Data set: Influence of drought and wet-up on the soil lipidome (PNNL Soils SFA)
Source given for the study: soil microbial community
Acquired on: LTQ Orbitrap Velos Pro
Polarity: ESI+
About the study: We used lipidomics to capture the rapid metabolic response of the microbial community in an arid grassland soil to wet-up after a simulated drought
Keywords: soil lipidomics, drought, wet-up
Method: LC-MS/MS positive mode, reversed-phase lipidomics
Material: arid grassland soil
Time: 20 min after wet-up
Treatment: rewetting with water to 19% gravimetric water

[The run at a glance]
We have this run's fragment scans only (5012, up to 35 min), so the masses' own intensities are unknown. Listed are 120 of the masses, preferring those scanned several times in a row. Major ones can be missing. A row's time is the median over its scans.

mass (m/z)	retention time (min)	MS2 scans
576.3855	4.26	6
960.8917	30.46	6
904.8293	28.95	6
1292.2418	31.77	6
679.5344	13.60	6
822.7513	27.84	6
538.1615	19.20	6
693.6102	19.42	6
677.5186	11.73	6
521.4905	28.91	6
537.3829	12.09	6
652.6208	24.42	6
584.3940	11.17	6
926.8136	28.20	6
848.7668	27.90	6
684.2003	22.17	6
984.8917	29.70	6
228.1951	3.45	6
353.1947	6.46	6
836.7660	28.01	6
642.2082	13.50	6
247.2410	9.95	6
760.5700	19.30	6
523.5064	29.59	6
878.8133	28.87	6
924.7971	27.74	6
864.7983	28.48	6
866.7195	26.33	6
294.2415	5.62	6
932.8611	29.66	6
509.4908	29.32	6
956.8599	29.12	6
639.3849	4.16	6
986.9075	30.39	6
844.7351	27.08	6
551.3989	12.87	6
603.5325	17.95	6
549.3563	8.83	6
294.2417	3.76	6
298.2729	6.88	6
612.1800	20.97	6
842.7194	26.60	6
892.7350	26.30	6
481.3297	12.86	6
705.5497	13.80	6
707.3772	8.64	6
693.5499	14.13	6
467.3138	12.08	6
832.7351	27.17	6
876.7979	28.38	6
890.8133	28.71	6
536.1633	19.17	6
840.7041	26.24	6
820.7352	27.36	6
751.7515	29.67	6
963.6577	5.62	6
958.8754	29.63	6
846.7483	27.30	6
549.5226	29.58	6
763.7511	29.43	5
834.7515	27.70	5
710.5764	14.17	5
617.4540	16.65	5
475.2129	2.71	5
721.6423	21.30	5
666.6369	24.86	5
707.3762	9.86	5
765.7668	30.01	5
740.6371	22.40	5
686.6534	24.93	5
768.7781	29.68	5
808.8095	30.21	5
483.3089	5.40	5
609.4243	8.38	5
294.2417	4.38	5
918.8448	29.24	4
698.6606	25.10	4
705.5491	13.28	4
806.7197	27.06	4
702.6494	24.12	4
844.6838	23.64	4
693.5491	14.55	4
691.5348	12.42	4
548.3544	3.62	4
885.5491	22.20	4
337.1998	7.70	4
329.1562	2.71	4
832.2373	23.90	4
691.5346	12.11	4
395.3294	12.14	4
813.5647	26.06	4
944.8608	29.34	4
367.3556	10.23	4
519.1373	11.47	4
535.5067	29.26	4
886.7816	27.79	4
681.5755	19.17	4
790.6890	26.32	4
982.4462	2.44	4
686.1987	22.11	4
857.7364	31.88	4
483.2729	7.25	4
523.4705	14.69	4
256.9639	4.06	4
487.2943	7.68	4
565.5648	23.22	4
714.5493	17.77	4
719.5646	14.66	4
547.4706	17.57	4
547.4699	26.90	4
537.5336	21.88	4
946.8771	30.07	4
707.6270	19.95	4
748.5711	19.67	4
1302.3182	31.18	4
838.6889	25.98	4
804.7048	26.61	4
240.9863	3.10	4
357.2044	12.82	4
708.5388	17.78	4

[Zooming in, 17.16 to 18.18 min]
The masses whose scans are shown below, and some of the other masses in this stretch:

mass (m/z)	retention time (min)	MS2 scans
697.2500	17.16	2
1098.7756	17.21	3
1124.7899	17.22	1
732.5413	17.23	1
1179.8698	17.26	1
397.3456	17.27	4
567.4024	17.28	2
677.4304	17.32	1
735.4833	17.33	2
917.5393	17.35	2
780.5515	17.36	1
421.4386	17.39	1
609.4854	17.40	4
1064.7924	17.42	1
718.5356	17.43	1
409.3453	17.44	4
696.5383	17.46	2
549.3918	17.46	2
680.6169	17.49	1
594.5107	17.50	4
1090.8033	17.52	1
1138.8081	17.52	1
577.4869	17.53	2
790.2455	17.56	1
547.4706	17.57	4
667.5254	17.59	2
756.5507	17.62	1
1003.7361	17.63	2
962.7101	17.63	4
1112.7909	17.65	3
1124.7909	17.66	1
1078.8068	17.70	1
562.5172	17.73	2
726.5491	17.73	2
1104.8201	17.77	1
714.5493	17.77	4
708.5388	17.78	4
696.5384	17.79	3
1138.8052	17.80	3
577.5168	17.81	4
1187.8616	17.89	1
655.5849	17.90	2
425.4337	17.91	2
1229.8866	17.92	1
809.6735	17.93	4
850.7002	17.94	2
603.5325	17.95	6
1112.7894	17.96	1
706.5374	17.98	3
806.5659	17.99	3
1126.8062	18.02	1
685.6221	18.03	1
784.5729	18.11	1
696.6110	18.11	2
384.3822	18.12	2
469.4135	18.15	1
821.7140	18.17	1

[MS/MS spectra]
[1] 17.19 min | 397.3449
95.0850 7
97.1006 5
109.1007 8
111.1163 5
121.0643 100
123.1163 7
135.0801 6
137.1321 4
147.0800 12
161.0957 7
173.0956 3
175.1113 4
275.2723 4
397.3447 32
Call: Tentative composition C28H45O+.

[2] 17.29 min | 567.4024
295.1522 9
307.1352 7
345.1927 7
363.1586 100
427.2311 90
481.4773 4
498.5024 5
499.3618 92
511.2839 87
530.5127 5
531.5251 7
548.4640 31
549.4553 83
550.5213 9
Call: Tentative composition C36H55O5+. A better scan would help confirm this. Much of the strong signal is not assigned to this ion.

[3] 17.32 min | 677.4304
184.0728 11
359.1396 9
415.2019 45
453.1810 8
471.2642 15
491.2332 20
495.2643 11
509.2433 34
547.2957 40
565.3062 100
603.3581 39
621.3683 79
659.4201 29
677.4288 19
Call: Precursor loses H2O to 659.4201, C4H8 to 621.3683. Tentative composition C42H62O5P+.

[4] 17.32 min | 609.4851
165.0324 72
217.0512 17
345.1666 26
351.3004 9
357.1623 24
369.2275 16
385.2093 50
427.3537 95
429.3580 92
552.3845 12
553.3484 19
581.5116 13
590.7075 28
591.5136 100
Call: Tentative composition C40H65O4+. Much of the strong signal is not assigned to this ion.

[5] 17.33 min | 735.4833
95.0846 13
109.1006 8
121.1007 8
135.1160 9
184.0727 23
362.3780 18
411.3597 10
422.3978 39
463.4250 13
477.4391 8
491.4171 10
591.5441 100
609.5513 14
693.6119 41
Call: By mass alone: 135.1160 C10H15+, 121.1007 C9H13+, 109.1006 C8H13+, 95.0846 C7H11+.

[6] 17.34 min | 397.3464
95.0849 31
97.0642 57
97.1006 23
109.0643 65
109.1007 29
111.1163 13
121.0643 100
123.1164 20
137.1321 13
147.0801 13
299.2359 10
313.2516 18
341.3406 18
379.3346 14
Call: Tentative composition C28H45O+. A better scan would help confirm this.
Structure candidates for C28H44O [M+H]+, most likely first:
CCC(CCC(C)C1CCC2C1CCC1C2CCC2=CC(=O)C=CC21C)C(C)C (6%)
CC(C)C(C)CCC(C)C1CCC2C3CCC4=CC(=O)C=CC4(C)C3CCC12C (in silico) (6%)
other (88%)

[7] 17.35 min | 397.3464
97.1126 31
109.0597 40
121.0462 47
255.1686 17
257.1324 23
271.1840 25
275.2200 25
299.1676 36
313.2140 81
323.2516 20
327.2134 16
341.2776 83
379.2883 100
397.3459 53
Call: Tentative composition C28H45O+. A better scan would help confirm this. Much of the strong signal is not assigned to this ion.

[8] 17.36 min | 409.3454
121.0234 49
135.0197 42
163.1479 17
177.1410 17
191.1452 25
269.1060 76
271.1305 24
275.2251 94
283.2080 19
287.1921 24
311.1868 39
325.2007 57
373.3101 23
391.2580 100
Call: Ion formula C29H45O+; adduct and structure open. A better scan would help confirm this. Much of the strong signal is not assigned to this ion.

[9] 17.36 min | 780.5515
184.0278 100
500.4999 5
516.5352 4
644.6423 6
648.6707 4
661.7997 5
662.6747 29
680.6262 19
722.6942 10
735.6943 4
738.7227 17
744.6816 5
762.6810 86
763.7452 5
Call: Tentative composition C44H79NO8P+.

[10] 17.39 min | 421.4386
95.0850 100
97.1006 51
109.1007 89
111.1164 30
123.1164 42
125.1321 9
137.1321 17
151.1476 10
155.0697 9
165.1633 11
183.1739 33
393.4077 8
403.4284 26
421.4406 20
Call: Precursor loses H2O to 403.4284. Likely formula C29H56O ([M+H]+, ion C29H57O+).
Structure candidates for C29H56O [M+H]+, most likely first:
nonacos-10-en-2-one, CCCCCCCCCCCCCCCCCCC=CCCCCCCCC(C)=O (18%)
other (82%)

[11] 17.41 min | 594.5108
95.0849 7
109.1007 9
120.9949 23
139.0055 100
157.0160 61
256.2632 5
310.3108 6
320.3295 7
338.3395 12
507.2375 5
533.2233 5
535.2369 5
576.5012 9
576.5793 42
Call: Reads as inorganic or metal-containing ion. A better scan would help confirm this.

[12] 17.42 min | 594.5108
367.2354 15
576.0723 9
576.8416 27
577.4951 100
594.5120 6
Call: Reads as inorganic or metal-containing ion. A better scan would help confirm this.

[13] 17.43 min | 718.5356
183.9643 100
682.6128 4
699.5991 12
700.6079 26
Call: Tentative composition C39H77NO8P+. A better scan would help confirm this.

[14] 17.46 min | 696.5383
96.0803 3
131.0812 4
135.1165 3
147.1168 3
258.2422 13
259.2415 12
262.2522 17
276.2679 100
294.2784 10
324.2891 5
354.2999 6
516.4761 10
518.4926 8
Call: Tentatively the lipid HexCer 34:3;O2 (C40H73NO8, [M+H]+).

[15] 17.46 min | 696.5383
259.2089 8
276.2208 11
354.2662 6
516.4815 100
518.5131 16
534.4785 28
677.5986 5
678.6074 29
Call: Ion formula C40H74NO8+; adduct and structure open. A better scan would help confirm this.

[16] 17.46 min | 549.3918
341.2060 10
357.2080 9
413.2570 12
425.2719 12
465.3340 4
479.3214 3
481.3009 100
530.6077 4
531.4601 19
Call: Tentative composition C36H53O4+. A better scan would help confirm this. Much of the strong signal is not assigned to this ion.

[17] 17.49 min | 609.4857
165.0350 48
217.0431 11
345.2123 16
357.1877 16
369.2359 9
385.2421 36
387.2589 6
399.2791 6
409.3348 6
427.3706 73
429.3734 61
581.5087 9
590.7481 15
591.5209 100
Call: Tentative composition C40H65O4+. Much of the strong signal is not assigned to this ion.

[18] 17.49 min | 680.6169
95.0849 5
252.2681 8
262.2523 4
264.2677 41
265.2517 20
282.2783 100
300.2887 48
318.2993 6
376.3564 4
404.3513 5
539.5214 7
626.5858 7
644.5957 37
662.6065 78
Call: Precursor loses H2O to 662.6065, 2 H2O to 644.5957. Peaks explained: 662.6065 C42H80NO4+, 644.5957 C42H78NO3+, 300.2887 C18H38NO2+, 282.2783 C18H36NO+, 265.2517 C18H33O+, 264.2677 C18H34N+. Likely the lipid Cer 42:2;O4 (C42H81NO5, [M+H]+).

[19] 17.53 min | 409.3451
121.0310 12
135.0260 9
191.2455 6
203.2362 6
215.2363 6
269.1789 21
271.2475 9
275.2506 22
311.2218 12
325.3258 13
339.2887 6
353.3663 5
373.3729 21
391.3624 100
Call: Ion formula C29H45O+; adduct and structure open. A better scan would help confirm this. Much of the strong signal is not assigned to this ion.

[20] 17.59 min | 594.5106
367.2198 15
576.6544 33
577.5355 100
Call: Reads as inorganic or metal-containing ion.

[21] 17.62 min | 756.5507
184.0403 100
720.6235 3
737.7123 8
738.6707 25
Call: Tentative composition C42H79NO8P+. A better scan would help confirm this.

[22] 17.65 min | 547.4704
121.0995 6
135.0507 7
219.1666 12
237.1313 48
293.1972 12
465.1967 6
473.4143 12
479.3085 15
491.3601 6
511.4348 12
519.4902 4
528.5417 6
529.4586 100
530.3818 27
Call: Precursor loses H2O to 529.4586. Tentative composition C35H63O4+.

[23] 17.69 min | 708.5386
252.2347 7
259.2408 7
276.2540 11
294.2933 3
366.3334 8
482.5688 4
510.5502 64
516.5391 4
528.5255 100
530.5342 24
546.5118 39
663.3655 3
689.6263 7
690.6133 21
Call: Ion formula C41H74NO8+; adduct and structure open. A better scan would help confirm this.

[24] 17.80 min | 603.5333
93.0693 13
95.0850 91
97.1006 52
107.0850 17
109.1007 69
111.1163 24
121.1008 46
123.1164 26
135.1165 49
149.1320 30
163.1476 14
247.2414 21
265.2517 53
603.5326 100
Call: Fragment formulas: 265.2517 C18H33O+, 135.1165 C10H15+, 121.1008 C9H13+, 109.1007 C8H13+, 97.1006 C7H13+, 95.0850 C7H11+. Likely formula C39H72O5 ([M+H-H2O]+, ion C39H71O4+).

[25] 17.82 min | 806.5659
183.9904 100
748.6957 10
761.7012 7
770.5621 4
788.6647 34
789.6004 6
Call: Tentative composition C46H81NO8P+. A better scan would help confirm this.

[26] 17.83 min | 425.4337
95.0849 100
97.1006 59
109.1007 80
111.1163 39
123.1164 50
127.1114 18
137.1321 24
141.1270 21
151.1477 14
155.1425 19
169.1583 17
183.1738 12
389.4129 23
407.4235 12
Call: Likely formula C28H56O2 ([M+H]+, ion C28H57O2+). Class: Fatty Acyls.

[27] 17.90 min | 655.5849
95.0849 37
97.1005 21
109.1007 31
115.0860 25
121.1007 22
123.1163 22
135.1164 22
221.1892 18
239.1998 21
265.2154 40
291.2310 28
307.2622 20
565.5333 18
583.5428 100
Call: Assigned ions: 583.5428 C40H71O2+, 265.2154 C17H29O2+, 95.0849 C7H11+. Likely formula C40H78O6 ([M+H]+, ion C40H79O6+).

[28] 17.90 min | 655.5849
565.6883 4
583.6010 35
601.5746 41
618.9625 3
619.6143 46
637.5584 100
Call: Reads as inorganic or metal-containing ion.

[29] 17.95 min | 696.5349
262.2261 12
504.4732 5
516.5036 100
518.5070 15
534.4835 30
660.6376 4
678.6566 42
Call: Precursor loses C6H10O5 to 534.4835. Tentative composition C40H74NO8+. A better scan would help confirm this.

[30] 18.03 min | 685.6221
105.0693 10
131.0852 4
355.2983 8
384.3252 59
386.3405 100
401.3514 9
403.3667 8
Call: Assigned ions: 403.3667 C26H47N2O+, 401.3514 C26H45N2O+, 386.3405 C26H44NO+, 384.3252 C26H42NO+, 355.2983 C25H39O+, 105.0693 C8H9+. Tentative composition C44H81N2O3+.
Structure candidates for C44H80N2O3 [M+H]+, most likely first:
CCCCCCCCCCCCCCCCCC(=O)NCc1cccc(CNC(=O)CCCCCCCCCCC(O)CCCCCC)c1 (15%)
CCCCCCCCCCCCCCCCCC(=O)NCc1ccc(CNC(=O)CCCCCCCCCCC(O)CCCCCC)cc1 (in silico) (4%)
other (81%)

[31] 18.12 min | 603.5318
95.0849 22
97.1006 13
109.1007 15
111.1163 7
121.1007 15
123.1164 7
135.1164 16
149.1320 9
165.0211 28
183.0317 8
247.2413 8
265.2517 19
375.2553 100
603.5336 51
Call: Tentative composition C39H71O4+.

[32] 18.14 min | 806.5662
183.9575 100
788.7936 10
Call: Tentative composition C46H81NO8P+. A better scan would help confirm this. Much of the strong signal is not assigned to this ion.

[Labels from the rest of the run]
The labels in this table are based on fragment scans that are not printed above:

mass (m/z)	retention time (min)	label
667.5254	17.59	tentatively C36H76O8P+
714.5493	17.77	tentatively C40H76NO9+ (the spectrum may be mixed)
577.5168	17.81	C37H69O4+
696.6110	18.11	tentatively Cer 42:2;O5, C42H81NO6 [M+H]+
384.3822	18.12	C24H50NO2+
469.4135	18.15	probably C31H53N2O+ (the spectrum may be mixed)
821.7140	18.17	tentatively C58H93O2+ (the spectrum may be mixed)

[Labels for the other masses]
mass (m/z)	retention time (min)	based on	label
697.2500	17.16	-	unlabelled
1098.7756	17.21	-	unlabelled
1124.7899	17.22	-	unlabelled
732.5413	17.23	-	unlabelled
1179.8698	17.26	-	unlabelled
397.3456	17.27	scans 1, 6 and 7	tentatively C28H45O+
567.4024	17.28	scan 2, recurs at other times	tentatively C36H55O5+ (the spectrum may be mixed) (perhaps background, or a peak's tail)
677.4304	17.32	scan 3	tentatively C42H62O5P+
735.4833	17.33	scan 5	unlabelled
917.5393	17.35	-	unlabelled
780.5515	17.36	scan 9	tentatively C44H79NO8P+
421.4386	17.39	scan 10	probably C29H56O [M+H]+
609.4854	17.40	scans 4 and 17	tentatively C40H65O4+ (the spectrum may be mixed)
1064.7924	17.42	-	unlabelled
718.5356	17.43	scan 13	tentatively C39H77NO8P+
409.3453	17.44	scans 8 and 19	probably C29H45O+ (the spectrum may be mixed)
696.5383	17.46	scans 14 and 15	tentatively HexCer 34:3;O2, C40H73NO8 [M+H]+
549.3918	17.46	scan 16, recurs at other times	tentatively C36H53O4+ (the spectrum may be mixed) (perhaps background, or a peak's tail)
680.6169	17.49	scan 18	likely Cer 42:2;O4, C42H81NO5 [M+H]+
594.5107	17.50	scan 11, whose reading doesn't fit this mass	unlabelled
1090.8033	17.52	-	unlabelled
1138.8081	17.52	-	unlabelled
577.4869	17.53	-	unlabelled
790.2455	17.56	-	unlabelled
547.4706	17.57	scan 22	tentatively C35H63O4+
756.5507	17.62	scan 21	tentatively C42H79NO8P+
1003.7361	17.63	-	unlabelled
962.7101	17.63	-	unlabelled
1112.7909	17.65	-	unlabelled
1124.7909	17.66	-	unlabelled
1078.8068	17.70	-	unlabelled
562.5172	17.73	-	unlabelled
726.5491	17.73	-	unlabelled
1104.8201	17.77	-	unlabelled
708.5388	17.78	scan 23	probably C41H74NO8+
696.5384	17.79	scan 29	tentatively C40H74NO8+
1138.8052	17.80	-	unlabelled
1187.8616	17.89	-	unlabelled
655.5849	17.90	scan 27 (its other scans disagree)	probably C40H78O6 [M+H]+
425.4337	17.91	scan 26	probably C28H56O2 [M+H]+
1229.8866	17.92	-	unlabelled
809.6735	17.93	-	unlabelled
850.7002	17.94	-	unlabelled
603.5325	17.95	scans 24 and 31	probably C39H72O5 [M+H-H2O]+
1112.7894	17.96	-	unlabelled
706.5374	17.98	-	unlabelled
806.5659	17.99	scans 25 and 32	tentatively C46H81NO8P+
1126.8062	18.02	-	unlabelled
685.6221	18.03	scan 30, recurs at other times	tentatively C44H81N2O3+ (perhaps background, or a peak's tail)
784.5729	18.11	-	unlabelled